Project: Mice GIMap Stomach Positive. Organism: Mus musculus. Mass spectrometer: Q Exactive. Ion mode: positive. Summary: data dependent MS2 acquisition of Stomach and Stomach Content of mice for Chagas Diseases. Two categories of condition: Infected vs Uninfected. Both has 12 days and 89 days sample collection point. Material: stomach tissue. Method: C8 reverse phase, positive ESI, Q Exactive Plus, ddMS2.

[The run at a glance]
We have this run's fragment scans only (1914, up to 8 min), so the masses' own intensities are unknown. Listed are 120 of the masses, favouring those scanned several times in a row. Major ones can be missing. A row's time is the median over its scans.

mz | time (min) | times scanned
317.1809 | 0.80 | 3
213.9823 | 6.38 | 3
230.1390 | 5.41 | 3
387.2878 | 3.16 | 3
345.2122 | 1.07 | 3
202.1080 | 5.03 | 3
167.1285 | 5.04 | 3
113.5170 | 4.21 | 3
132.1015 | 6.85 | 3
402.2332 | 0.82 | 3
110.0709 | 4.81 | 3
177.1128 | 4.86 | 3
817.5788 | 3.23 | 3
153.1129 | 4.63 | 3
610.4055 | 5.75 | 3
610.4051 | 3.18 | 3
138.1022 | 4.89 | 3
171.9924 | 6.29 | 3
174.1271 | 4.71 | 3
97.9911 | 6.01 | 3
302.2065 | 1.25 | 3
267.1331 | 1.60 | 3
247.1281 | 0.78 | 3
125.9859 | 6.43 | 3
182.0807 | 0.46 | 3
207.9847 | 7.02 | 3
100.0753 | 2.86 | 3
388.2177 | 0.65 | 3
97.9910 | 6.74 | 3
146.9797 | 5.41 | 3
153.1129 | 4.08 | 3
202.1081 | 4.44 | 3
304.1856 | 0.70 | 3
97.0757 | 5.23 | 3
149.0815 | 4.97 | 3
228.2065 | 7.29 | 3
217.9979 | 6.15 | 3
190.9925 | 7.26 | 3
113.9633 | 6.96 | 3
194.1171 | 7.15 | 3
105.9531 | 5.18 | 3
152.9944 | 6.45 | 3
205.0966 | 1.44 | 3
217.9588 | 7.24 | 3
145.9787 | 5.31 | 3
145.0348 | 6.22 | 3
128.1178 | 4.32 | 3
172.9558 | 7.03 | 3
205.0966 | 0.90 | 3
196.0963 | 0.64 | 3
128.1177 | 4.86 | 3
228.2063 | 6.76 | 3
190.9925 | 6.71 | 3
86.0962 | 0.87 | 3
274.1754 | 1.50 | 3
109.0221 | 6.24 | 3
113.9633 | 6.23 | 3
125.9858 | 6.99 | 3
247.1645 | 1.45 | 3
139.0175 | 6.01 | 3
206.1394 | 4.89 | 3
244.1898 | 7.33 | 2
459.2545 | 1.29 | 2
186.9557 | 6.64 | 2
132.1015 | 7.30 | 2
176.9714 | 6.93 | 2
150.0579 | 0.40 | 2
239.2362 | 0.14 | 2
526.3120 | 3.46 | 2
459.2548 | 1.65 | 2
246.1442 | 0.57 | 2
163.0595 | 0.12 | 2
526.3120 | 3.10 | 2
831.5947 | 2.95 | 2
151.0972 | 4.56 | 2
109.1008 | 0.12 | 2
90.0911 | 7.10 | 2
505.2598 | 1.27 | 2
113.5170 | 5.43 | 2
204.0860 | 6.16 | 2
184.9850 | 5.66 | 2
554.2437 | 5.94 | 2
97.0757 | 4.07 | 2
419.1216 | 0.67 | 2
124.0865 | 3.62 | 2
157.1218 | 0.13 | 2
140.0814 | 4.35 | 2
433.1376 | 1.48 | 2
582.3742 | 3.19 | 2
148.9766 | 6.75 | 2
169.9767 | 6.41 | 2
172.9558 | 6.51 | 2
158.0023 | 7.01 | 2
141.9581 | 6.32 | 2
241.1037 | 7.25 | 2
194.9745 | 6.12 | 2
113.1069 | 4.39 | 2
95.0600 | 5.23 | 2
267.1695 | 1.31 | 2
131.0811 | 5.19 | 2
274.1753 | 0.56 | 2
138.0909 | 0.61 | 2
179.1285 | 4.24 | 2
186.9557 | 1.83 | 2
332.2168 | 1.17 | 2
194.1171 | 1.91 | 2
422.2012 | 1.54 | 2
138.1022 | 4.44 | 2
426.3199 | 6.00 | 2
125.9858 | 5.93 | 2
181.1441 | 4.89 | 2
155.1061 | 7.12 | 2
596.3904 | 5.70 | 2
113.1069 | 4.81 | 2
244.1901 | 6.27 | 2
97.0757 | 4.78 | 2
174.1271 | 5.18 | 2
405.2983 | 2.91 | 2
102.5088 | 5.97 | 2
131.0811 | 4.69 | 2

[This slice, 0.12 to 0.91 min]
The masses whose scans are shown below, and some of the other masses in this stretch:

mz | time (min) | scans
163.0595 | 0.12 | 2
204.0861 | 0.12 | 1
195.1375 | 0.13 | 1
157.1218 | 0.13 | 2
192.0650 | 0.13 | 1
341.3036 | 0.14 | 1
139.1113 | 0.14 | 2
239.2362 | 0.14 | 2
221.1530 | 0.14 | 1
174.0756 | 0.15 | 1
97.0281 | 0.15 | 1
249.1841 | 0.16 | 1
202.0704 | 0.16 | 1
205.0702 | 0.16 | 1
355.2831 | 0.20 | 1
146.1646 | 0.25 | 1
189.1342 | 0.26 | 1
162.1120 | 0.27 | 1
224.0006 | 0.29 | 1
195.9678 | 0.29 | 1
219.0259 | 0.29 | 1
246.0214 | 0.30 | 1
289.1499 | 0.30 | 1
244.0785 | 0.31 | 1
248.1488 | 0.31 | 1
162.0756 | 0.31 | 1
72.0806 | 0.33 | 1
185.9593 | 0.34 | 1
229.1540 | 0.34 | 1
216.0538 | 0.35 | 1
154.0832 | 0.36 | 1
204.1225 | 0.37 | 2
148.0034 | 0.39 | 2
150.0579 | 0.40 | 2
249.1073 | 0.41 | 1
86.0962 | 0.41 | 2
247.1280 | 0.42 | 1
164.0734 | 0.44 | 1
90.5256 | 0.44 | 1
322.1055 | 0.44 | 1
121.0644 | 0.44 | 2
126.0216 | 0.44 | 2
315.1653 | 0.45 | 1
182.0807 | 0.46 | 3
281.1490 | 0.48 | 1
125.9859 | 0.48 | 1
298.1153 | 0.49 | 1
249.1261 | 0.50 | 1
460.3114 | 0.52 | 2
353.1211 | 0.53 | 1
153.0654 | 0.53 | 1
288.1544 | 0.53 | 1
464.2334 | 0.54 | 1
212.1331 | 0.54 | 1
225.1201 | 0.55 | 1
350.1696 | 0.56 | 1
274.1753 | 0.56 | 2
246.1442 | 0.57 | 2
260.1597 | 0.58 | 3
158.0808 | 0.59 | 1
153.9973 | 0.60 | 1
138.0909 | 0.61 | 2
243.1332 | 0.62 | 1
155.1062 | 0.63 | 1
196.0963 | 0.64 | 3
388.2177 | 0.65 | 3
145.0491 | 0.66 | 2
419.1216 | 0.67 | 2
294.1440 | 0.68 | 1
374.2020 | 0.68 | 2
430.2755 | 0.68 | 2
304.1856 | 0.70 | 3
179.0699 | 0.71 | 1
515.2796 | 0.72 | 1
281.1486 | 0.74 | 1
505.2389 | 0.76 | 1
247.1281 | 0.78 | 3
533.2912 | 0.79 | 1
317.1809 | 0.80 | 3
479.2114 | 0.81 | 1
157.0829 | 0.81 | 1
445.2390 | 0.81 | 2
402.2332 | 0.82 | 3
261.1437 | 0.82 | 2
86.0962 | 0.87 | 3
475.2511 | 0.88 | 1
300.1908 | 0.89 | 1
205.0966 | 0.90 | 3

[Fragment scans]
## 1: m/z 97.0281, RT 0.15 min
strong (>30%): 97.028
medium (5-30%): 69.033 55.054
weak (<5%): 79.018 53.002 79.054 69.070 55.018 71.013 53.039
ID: The ion is C5H5O2+. May be an in-source fragment. (p = 1.00).
Fragment ions: 53.002: C3HO+ loss of C2H4O | 53.039: C4H5+ loss of CO2 | 55.018: C3H3O+ loss of C2H2O | 69.033: C4H5O+ loss of CO | 71.013: C3H3O2+ loss of C2H2 | 79.018: C5H3O+ loss of H2O | 97.028: precursor

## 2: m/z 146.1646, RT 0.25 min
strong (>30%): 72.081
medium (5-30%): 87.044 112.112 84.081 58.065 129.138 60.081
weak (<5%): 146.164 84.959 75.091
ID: [M+H]+, C7H19N3, NCCCCNCCCN, spermidine [level 2]. Compound class: Organonitrogen compounds.
Fragment ions: 58.065: C3H8N+ loss of C4H12N2 | 72.081: C4H10N+ loss of C3H10N2 | 75.091: C3H11N2+ loss of C4H9N | 129.138: C7H17N2+ loss of NH3 | 146.164: precursor

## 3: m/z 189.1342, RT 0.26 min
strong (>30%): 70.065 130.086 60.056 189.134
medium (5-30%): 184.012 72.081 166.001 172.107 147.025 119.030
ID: Level 3: C7H16N4O2 | [M+H]+ | Arginine methyl ester or isomer | NC(CCCN=C(N)N)C(=O)OC.
Fragment ions: 70.065: C4H8N+ loss of C3H9N3O2 | 130.086: C6H12NO2+ loss of CH5N3 | 172.107: C7H14N3O2+ loss of NH3 | 189.134: precursor

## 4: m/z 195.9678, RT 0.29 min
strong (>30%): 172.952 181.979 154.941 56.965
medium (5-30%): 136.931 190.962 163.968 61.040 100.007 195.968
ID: Likely inorganic or metal-containing ion. (p = 0.65)

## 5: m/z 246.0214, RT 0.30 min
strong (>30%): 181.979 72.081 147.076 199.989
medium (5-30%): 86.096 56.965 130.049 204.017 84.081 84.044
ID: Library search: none. No formula scored well.

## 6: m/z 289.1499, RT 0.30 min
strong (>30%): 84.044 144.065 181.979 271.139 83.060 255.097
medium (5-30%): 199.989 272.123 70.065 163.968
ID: Ion C11H21N4O5+, likely [M+H]+ of C11H20N4O5; structure open. (p = 0.96). Likely class: Carboxylic acids and derivatives.
Possible structures for C11H20N4O5 [M+H]+ (probability): COC(=O)C(CCC(N)=O)NC(=O)C(N)CCC(N)=O (in silico): 0.21 | other: 0.79
Fragment ions: 70.065: C4H8N+ | 83.060: C4H7N2+ | 84.044: C4H6NO+ | 144.065: C6H10NO3+ loss of C5H11N3O2 | 271.139: C11H19N4O4+ loss of H2O | 272.123: C11H18N3O5+ loss of NH3

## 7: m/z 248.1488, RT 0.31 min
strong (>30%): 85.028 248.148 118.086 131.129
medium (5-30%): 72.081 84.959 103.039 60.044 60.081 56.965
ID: Fragments are those of a acylcarnitine. Mass fits CAR 4:0;O, C11H21NO5, as [M+H]+. Only the carbons, unsaturation and extra oxygens of the chain are known.
Fragment ions: 60.044: C2H6NO+ loss of C9H16O4 | 60.081: C3H10N+ loss of C8H12O5 | 72.081: C4H10N+ loss of C7H12O5 | 85.028: C4H5O2+ loss of C7H17NO3 | 103.039: C4H7O3+ loss of C7H15NO2 | 118.086: C5H12NO2+ loss of C6H10O3 | 248.148: precursor

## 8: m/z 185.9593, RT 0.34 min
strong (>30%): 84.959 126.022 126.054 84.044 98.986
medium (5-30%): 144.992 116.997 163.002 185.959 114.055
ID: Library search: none. No formula scored well.

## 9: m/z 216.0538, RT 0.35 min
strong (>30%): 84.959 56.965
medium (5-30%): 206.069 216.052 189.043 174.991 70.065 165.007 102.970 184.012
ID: Likely calcium adduct ion: CaC7H14NO4+. (p = 0.66)

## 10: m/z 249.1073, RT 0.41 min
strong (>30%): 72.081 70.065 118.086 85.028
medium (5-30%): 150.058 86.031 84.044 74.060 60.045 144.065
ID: Ion C9H17N2O6+, likely [M+H]+ of C9H16N2O6; structure open. (p = 0.80). Likely class: Carboxylic acids and derivatives.
Possible structures for C9H16N2O6 [M+H]+ (probability): Malioxamycin, CC(C)C(N)C(=O)NOC(CC(=O)O)C(=O)O: 0.22 | other: 0.78
Fragment ions: 60.045: C2H6NO+ loss of C7H11NO5 | 70.065: C4H8N+ loss of C5H9NO6 | 72.081: C4H10N+ loss of C5H7NO6 | 74.060: C3H8NO+ loss of C6H9NO5 | 84.044: C4H6NO+ loss of C5H11NO5 | 85.028: C4H5O2+ loss of C5H12N2O4 | 118.086: C5H12NO2+ loss of C4H5NO4 | 144.065: C6H10NO3+ loss of C3H7NO3

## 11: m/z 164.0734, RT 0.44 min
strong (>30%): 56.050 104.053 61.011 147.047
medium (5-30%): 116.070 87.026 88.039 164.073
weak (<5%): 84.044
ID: Level 2: Methionine methyl ester | C6H13NO2S | [M+H]+ | C(=O)(OC)C(N)CCSC A positional isomer or stereoisomer could give the same spectrum. Compound class: Carboxylic acids and derivatives.
Fragment ions: 56.050: C3H6N+ loss of C3H8O2S | 61.011: C2H5S+ loss of C4H9NO2 | 84.044: C4H6NO+ | 87.026: C4H7S+ loss of C2H7NO2 | 88.039: C3H6NO2+ loss of C3H8S | 104.053: C4H10NS+ loss of C2H4O2 | 116.070: C5H10NO2+ loss of CH4S | 147.047: C6H11O2S+ loss of NH3 | 164.073: precursor

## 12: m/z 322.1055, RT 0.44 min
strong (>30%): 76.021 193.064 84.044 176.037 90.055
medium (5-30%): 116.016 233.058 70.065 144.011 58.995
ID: [M+H]+ of C11H19N3O6S; a weak lead is COC(=O)CNC(=O)C(CS)NC(=O)CCC(N)C(=O)O or something close to it. (p = 0.63). Likely class: Carboxylic acids and derivatives.
Fragment ions: 58.995: C2H3S+ | 70.065: C4H8N+ | 76.021: C2H6NS+ | 84.044: C4H6NO+ | 90.055: C3H8NO2+ | 116.016: C4H6NOS+ | 144.011: C5H6NO2S+ loss of C6H14N2O4 | 176.037: C6H10NO3S+ loss of C5H10N2O3 | 193.064: C6H13N2O3S+ loss of C5H7NO3 | 233.058: C8H13N2O4S+ loss of C3H7NO2

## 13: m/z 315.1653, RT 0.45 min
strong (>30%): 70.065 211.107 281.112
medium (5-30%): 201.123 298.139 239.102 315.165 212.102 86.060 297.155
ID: Ion C13H23N4O5+, likely [M+H]+ of C13H22N4O5; structure open. (p = 0.99).
Fragment ions: 70.065: C4H8N+ | 86.060: C4H8NO+ | 201.123: C9H17N2O3+ loss of C4H6N2O2 | 211.107: C10H15N2O3+ loss of C3H8N2O2 | 212.102: C9H14N3O3+ loss of C4H9NO2 | 239.102: C11H15N2O4+ loss of C2H8N2O | 297.155: C13H21N4O4+ loss of H2O | 298.139: C13H20N3O5+ loss of NH3 | 315.165: precursor

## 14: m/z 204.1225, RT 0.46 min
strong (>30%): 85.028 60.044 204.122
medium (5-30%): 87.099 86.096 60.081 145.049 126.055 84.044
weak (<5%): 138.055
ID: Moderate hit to Acetylcarnitine, CC(=O)OC(CC(=O)[O-])C[N+](C)(C)C; C9H17NO4 as [M+H]+. The formula is firmer than the structure. In shorthand, CAR 2:0. Belongs to Lipids and lipid-like molecules / Fatty Acyls.
Fragment ions: 60.081: C3H10N+ loss of C6H8O4 | 85.028: C4H5O2+ loss of C5H13NO2 | 145.049: C6H9O4+ loss of C3H9N | 204.122: precursor

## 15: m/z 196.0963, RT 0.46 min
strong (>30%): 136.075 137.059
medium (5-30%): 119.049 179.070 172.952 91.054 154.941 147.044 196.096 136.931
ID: [M+H]+ of C10H13NO3. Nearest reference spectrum Tyrosine methyl ester, COC(=O)C(N)Cc1ccc(O)cc1; the fit is partial, so an isomer is as likely. Class: Carboxylic acids and derivatives.
Fragment ions: 91.054: C7H7+ loss of C3H7NO3 | 119.049: C8H7O+ loss of C2H7NO2 | 136.075: C8H10NO+ loss of C2H4O2 | 137.059: C8H9O2+ loss of C2H5NO | 147.044: C9H7O2+ | 179.070: C10H11O3+ loss of NH3 | 196.096: precursor

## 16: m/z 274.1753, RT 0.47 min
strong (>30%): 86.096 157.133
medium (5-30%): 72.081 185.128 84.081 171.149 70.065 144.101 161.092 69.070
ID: Ion C12H24N3O4+, likely [M+H]+ of C12H23N3O4; structure open. (p = 0.97). Likely class: Polypeptides.
Possible structures for C12H23N3O4 [M+H]+ (probability): Ile-Ala-Ala, CCC(C)C(N)C(=O)NC(C)C(=O)NC(C)C(=O)O: 0.15 | Leu-Ala-Ala, CC(C)CC(N)C(=O)NC(C)C(=O)NC(C)C(=O)O: 0.11 | other: 0.74
Fragment ions: 69.070: C5H9+ | 70.065: C4H8N+ | 72.081: C4H10N+ | 84.081: C5H10N+ loss of C7H14N2O4 | 86.096: C5H12N+ loss of C7H12N2O4 | 144.101: C7H14NO2+ loss of C5H10N2O2 | 157.133: C8H17N2O+ loss of C4H7NO3 | 161.092: C6H13N2O3+ loss of C6H11NO | 171.149: C9H19N2O+ loss of C3H5NO3 | 185.128: C9H17N2O2+ loss of C3H7NO2

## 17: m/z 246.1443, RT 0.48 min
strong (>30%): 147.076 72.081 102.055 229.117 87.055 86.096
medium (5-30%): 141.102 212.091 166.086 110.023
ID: Ion C10H20N3O4+, likely [M+H]+ of C10H19N3O4; structure open. (p = 0.99). Likely class: Carboxylic acids and derivatives.
Fragment ions: 72.081: C4H10N+ loss of C6H10N2O4 | 86.096: C5H12N+ loss of C5H8N2O4 | 87.055: C3H7N2O+ loss of C7H13NO3 | 102.055: C4H8NO2+ loss of C6H12N2O2 | 110.023: C5H4NO2+ | 141.102: C7H13N2O+ loss of C3H7NO3 | 147.076: C5H11N2O3+ loss of C5H9NO | 166.086: C9H12NO2+ | 229.117: C10H17N2O4+ loss of NH3

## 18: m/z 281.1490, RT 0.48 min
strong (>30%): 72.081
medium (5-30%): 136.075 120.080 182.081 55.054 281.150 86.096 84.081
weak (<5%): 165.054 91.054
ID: Tentative: Val-Tyr (C14H20N2O4, [M+H]+), CC(C)C(N)C(=O)NC(Cc1ccc(O)cc1)C(=O)O, or a close isomer. (Carboxylic acids and derivatives).
Fragment ions: 55.054: C4H7+ | 72.081: C4H10N+ | 91.054: C7H7+ loss of C7H14N2O4 | 136.075: C8H10NO+ loss of C6H11NO3 | 165.054: C9H9O3+ loss of C5H12N2O | 182.081: C9H12NO3+ loss of C5H9NO | 281.150: precursor

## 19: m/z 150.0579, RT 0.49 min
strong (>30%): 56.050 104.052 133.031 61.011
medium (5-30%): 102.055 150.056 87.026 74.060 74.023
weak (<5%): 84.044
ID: C5H11NO2S, seen as [M+H]+. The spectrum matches Methionine, CSCCC(N)C(=O)O (MSI level 2). Belongs to Organic acids and derivatives / Carboxylic acids and derivatives.
Fragment ions: 56.050: C3H6N+ loss of C2H6O2S | 61.011: C2H5S+ loss of C3H7NO2 | 74.023: C2H4NO2+ loss of C3H8S | 74.060: C3H8NO+ loss of C2H4OS | 84.044: C4H6NO+ | 87.026: C4H7S+ loss of CH5NO2 | 102.055: C4H8NO2+ loss of CH4S | 104.052: C4H10NS+ loss of CH2O2 | 133.031: C5H9O2S+ loss of NH3 | 150.056: precursor

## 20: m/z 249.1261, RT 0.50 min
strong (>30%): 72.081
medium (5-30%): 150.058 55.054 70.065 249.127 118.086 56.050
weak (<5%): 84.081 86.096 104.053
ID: C10H20N2O3S, [M+H]+: CSCCC(NC(=O)C(N)C(C)C)C(=O)O or an isomer (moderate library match). Class: Organic acids and derivatives / Carboxylic acids and derivatives.
Fragment ions: 55.054: C4H7+ loss of C6H14N2O3S | 56.050: C3H6N+ loss of C7H15NO3S | 70.065: C4H8N+ loss of C6H13NO3S | 72.081: C4H10N+ loss of C6H11NO3S | 84.081: C5H10N+ loss of C5H11NO3S | 86.096: C5H12N+ loss of C5H9NO3S | 104.053: C4H10NS+ loss of C6H11NO3 | 150.058: C5H12NO2S+ loss of C5H9NO | 249.127: precursor

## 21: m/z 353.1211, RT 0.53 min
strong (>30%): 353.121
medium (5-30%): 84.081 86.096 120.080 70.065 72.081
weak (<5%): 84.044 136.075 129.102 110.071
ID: Appears at about the same time as scan 13, and together they fit one molecule, C13H22N4O5, as [M+H]+ there and [M+K]+ here. Going by this scan only: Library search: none. No formula scored well. Fragments with one fitting formula: 136.075 C8H10NO+, 129.102 C6H13N2O+, 120.080 C8H10N+, 110.071 C5H8N3+, 86.096 C5H12N+, 84.081 C5H10N+, 84.044 C4H6NO+, 72.081 C4H10N+, 70.065 C4H8N+. Commonly read as 136.075 (tyrosine immonium), 120.080 (phenylalanine immonium), 110.071 (histidine immonium), though other structures fit.

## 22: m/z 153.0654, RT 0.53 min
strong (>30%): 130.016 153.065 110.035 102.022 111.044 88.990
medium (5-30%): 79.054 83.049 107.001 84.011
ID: Ion C7H9N2O2+, likely [M+H]+ of C7H8N2O2; structure open.

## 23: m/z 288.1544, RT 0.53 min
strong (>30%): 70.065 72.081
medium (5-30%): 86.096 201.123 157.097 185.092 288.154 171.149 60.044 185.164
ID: Ion C12H22N3O5+, likely [M+H]+ of C12H21N3O5; structure open. (p = 0.99).
Fragment ions: 60.044: C2H6NO+ | 70.065: C4H8N+ | 72.081: C4H10N+ | 86.096: C5H12N+ | 157.097: C7H13N2O2+ loss of C5H9NO3 | 171.149: C9H19N2O+ loss of C3H3NO4 | 185.092: C8H13N2O3+ loss of C4H9NO2 | 185.164: C10H21N2O+ loss of C2HNO4 | 201.123: C9H17N2O3+ loss of C3H5NO2 | 288.154: precursor

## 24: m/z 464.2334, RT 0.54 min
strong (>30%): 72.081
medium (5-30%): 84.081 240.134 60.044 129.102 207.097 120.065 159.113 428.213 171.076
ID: Ion C18H34N5O9+, likely [M+H]+ of C18H33N5O9; structure open. (p = 0.96). Likely class: Polypeptides.
Possible structures for C18H33N5O9 [M+H]+ (probability): CC(N)C(=O)NC(CO)C(=O)NC(C(=O)NC(CO)C(=O)NC(C(=O)O)C(C)O)C(C)C (in silico): 0.12 | other: 0.88
Fragment ions: 60.044: C2H6NO+ | 72.081: C4H10N+ | 84.081: C5H10N+ | 120.065: C4H10NO3+ | 129.102: C6H13N2O+ | 159.113: C7H15N2O2+ | 171.076: C7H11N2O3+ | 207.097: C7H15N2O5+ | 240.134: C11H18N3O3+ | 428.213: C18H30N5O7+ loss of 2 H2O

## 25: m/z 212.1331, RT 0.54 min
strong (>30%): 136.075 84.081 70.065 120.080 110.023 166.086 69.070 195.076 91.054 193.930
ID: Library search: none. No formula scored well.

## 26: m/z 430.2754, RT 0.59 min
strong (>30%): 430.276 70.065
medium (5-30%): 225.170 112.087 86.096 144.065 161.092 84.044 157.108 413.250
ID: Ion C18H36N7O5+, likely [M+H]+ of C18H35N7O5; structure open. (p = 0.97). Likely class: Polypeptides.
Fragment ions: 70.065: C4H8N+ | 84.044: C4H6NO+ | 86.096: C5H12N+ | 112.087: C5H10N3+ | 144.065: C6H10NO3+ | 157.108: C6H13N4O+ | 161.092: C6H13N2O3+ | 225.170: C11H21N4O+ | 413.250: C18H33N6O5+ loss of NH3 | 430.276: precursor

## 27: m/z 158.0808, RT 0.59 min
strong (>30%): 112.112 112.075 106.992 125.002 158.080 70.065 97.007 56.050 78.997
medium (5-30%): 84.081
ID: The ion is C7H12NO3+. (p = 0.94).
Fragment ions: 56.050: C3H6N+ loss of C4H6O3 | 70.065: C4H8N+ loss of C3H4O3 | 84.081: C5H10N+ loss of C2H2O3 | 112.075: C6H10NO+ loss of CH2O2 | 158.080: precursor

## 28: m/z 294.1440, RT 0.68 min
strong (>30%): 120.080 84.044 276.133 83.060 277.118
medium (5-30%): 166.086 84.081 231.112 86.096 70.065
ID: [M+H]+ of C14H19N3O4; a weak lead is Gln-Phe, NC(=O)CCC(N)C(=O)NC(Cc1ccccc1)C(=O)O or something close to it. (p = 0.68). Likely class: Carboxylic acids and derivatives.
Fragment ions: 70.065: C4H8N+ | 83.060: C4H7N2+ | 84.044: C4H6NO+ | 84.081: C5H10N+ | 86.096: C5H12N+ | 120.080: C8H10N+ loss of C6H10N2O4 | 166.086: C9H12NO2+ loss of C5H8N2O2 | 231.112: C13H15N2O2+ loss of CH5NO2 | 276.133: C14H18N3O3+ loss of H2O | 277.118: C14H17N2O4+ loss of NH3

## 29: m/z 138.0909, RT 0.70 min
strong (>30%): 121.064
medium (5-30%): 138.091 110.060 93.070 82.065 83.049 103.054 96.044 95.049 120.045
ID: The ion is C8H12NO+. (p = 1.00). Likely class: Benzene and substituted derivatives.
Fragment ions: 82.065: C5H8N+ loss of C3H4O | 83.049: C5H7O+ loss of C3H5N | 93.070: C7H9+ loss of CH3NO | 95.049: C6H7O+ loss of C2H5N | 96.044: C5H6NO+ loss of C3H6 | 103.054: C8H7+ loss of H2O + NH3 | 110.060: C6H8NO+ loss of C2H4 | 121.064: C8H9O+ loss of NH3 | 138.091: precursor

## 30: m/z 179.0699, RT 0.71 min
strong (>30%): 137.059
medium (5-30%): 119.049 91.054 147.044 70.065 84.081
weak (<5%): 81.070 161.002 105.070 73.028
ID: This mass peaks at the same time as that of scan 15, and the two masses fit one molecule, C10H13NO3, as [M+H]+ there and [M+H-NH3]+ here. So this ion is probably C10H11O3+.
Possible structures for C10H12O4 [M+H-H2O]+ (probability): 4Hydroxy3MEthoxyPhenylPropionic acid, COc1cc(CCC(=O)O)ccc1O: 0.28 | COc1ccc(CCC(=O)O)cc1O: 0.08 | other: 0.64
Fragment ions: 81.070: C6H9+ loss of C4H2O3 | 91.054: C7H7+ loss of C3H4O3 | 119.049: C8H7O+ loss of C2H4O2 | 137.059: C8H9O2+ loss of C2H2O | 147.044: C9H7O2+ loss of CH4O

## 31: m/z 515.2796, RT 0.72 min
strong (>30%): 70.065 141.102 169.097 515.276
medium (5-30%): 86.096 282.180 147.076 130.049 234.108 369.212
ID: Ion C22H39N6O8+, likely [M+H]+ of C22H38N6O8; structure open. (p = 1.00). Likely class: Polypeptides.
Possible structures for C22H38N6O8 [M+H]+ (probability): CC(C)CC(NC(=O)C(C)NC(=O)C1CCCN1)C(=O)NC(CO)C(=O)NC(CCC(N)=O)C(=O)O (in silico): 0.15 | other: 0.85
Fragment ions: 70.065: C4H8N+ | 86.096: C5H12N+ | 130.049: C5H8NO3+ | 141.102: C7H13N2O+ | 147.076: C5H11N2O3+ | 169.097: C8H13N2O2+ | 234.108: C8H16N3O5+ | 282.180: C14H24N3O3+ | 369.212: C17H29N4O5+ loss of C5H10N2O3 | 515.276: precursor

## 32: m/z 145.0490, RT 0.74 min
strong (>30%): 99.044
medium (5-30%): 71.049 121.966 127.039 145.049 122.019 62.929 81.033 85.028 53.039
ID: The ion is C6H9O4+. (p = 1.00).
Fragment ions: 53.039: C4H5+ loss of C2H4O4 | 71.049: C4H7O+ loss of C2H2O3 | 81.033: C5H5O+ loss of CH2O2 + H2O | 85.028: C4H5O2+ loss of C2H4O2 | 99.044: C5H7O2+ loss of CH2O2 | 127.039: C6H7O3+ loss of H2O | 145.049: precursor

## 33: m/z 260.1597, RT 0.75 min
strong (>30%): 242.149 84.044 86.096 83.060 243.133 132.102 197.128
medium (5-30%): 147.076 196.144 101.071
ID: Ion C11H22N3O4+, likely [M+H]+ of C11H21N3O4; structure open. (p = 0.97). Likely class: Carboxylic acids and derivatives.
Possible structures for C11H21N3O4 [M+H]+ (probability): Gln-Ile, CCC(C)C(NC(=O)C(N)CCC(N)=O)C(=O)O: 0.10 | Gln-Leu, CC(C)CC(NC(=O)C(N)CCC(N)=O)C(=O)O: 0.06 | other: 0.84
Fragment ions: 83.060: C4H7N2+ loss of C7H15NO4 | 84.044: C4H6NO+ loss of C7H16N2O3 | 86.096: C5H12N+ loss of C6H10N2O4 | 101.071: C4H9N2O+ loss of C7H13NO3 | 132.102: C6H14NO2+ loss of C5H8N2O2 | 147.076: C5H11N2O3+ loss of C6H11NO | 196.144: C10H18N3O+ loss of CH2O2 + H2O | 197.128: C10H17N2O2+ loss of CH5NO2 | 242.149: C11H20N3O3+ loss of H2O | 243.133: C11H19N2O4+ loss of NH3

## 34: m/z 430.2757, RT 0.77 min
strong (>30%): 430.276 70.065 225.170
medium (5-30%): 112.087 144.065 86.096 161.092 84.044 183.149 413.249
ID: Ion C18H36N7O5+, likely [M+H]+ of C18H35N7O5; structure open. (p = 0.97). Likely class: Polypeptides.
Fragment ions: 70.065: C4H8N+ | 84.044: C4H6NO+ | 86.096: C5H12N+ | 112.087: C5H10N3+ | 144.065: C6H10NO3+ | 161.092: C6H13N2O3+ | 183.149: C10H19N2O+ | 225.170: C11H21N4O+ | 413.249: C18H33N6O5+ loss of NH3 | 430.276: precursor

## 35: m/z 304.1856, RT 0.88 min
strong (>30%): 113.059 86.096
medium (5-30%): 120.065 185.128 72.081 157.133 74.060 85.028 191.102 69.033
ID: Ion C13H26N3O5+, likely [M+H]+ of C13H25N3O5; structure open. (p = 0.98). Likely class: Polypeptides.
Fragment ions: 69.033: C4H5O+ | 72.081: C4H10N+ | 74.060: C3H8NO+ | 85.028: C4H5O2+ | 86.096: C5H12N+ | 113.059: C6H9O2+ loss of C7H17N3O3 | 120.065: C4H10NO3+ loss of C9H16N2O2 | 157.133: C8H17N2O+ loss of C5H9NO4 | 185.128: C9H17N2O2+ loss of C4H9NO3 | 191.102: C7H15N2O4+ loss of C6H11NO

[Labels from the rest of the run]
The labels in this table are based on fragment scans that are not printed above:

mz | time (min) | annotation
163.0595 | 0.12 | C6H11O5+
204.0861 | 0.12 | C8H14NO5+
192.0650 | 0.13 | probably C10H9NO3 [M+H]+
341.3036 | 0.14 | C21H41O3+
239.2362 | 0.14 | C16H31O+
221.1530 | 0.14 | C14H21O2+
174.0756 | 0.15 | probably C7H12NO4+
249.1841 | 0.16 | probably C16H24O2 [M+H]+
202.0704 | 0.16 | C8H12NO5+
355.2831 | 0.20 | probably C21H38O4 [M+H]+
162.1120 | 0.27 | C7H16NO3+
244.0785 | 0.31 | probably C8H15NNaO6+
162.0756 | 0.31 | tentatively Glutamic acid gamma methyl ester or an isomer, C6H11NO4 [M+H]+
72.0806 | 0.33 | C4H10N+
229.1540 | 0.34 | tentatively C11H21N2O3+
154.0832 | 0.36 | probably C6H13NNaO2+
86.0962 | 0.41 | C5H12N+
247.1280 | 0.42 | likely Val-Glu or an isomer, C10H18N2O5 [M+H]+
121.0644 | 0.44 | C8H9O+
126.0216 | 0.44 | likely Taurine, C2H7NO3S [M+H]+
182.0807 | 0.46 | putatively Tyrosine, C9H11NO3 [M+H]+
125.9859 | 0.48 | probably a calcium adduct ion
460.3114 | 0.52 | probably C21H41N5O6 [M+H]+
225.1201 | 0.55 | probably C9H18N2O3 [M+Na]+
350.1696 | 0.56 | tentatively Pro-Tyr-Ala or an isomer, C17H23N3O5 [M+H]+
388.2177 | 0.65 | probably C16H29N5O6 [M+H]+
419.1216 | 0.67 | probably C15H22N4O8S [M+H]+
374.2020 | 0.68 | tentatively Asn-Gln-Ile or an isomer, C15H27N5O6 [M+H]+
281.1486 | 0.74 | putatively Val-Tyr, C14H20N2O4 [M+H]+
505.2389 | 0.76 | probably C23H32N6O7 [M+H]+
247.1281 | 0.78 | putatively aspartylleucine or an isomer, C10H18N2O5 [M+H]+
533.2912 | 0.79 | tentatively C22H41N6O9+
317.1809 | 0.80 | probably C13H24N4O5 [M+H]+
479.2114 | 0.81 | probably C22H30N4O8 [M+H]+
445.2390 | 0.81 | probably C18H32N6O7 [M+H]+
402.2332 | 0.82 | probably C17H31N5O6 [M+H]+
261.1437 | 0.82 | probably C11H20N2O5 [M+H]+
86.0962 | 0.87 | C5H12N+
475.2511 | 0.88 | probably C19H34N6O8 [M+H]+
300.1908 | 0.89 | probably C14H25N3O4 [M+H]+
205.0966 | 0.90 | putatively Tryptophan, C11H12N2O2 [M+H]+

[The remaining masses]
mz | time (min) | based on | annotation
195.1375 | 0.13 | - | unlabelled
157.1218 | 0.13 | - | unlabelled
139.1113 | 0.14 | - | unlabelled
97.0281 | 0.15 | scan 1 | C5H5O2+
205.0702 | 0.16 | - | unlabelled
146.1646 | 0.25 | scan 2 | putatively spermidine, C7H19N3 [M+H]+
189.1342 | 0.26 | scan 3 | tentatively Arginine methyl ester or an isomer, C7H16N4O2 [M+H]+
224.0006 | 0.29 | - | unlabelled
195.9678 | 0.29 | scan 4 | probably an inorganic or metal-containing ion
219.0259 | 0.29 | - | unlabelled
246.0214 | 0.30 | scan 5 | unlabelled
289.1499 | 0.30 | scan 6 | probably C11H20N4O5 [M+H]+
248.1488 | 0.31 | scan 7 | CAR 4:0;O, C11H21NO5 [M+H]+
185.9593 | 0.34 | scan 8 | unlabelled
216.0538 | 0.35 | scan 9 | probably a calcium adduct ion
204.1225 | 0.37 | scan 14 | tentatively Acetylcarnitine or an isomer, C9H17NO4 [M+H]+
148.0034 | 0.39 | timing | probably [M+Na]+ of the molecule that gives 126.0216 (likely Taurine)
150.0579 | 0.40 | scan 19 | putatively Methionine, C5H11NO2S [M+H]+
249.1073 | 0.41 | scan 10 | probably C9H16N2O6 [M+H]+
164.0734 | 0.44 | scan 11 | putatively Methionine methyl ester, C6H13NO2S [M+H]+
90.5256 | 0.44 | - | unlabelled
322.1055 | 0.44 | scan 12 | tentatively COC(=O)CNC(=O)C(CS)NC(=O)CCC(N)C(=O)O or an isomer, C11H19N3O6S [M+H]+
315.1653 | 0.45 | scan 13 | probably C13H22N4O5 [M+H]+
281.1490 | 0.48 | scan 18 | tentatively Val-Tyr or an isomer, C14H20N2O4 [M+H]+
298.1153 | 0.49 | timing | probably [M+K]+ of the molecule that gives 260.1597 (C11H21N3O4)
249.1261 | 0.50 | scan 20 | tentatively CSCCC(NC(=O)C(N)C(C)C)C(=O)O or an isomer, C10H20N2O3S [M+H]+
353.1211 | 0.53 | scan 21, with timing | probably [M+K]+ of the molecule that gives 315.1653 (C13H22N4O5)
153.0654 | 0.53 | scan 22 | probably C7H8N2O2 [M+H]+
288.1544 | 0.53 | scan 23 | probably C12H21N3O5 [M+H]+
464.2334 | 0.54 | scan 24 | probably C18H33N5O9 [M+H]+
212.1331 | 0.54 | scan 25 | unlabelled
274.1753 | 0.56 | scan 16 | probably C12H23N3O4 [M+H]+
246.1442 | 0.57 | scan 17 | probably C10H19N3O4 [M+H]+
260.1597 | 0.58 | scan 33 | probably C11H21N3O4 [M+H]+
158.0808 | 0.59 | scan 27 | C7H12NO3+
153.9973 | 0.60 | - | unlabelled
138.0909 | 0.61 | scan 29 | C8H12NO+
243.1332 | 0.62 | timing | probably [M+H-NH3]+ of the molecule that gives 260.1597 (C11H21N3O4)
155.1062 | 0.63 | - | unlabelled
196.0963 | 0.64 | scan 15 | tentatively Tyrosine methyl ester or an isomer, C10H13NO3 [M+H]+
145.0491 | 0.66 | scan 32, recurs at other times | C6H9O4+ (perhaps background, or a peak's tail)
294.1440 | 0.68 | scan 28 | tentatively Gln-Phe or an isomer, C14H19N3O4 [M+H]+
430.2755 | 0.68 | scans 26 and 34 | probably C18H35N7O5 [M+H]+
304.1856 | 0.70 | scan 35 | probably C13H25N3O5 [M+H]+
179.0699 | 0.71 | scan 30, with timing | probably [M+H-NH3]+ of the molecule that gives 196.0963 (tentatively Tyrosine methyl ester or an isomer)
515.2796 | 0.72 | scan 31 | probably C22H38N6O8 [M+H]+
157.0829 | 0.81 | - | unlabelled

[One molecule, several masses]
- At 0.44 min, 2 masses probably come from one molecule, likely Taurine (C2H7NO3S): 126.0216 [M+H]+ and 148.0034 [M+Na]+.
- At 0.45 min, 2 masses probably come from one molecule, C13H22N4O5: 315.1653 [M+H]+ and 353.1211 [M+K]+.
- At 0.58 min, 3 masses probably come from one molecule, C11H21N3O4: 260.1597 [M+H]+, 298.1153 [M+K]+ and 243.1332 [M+H-NH3]+.
- At 0.64 min, 2 masses probably come from one molecule, tentatively Tyrosine methyl ester or an isomer (C10H13NO3): 196.0963 [M+H]+ and 179.0699 [M+H-NH3]+.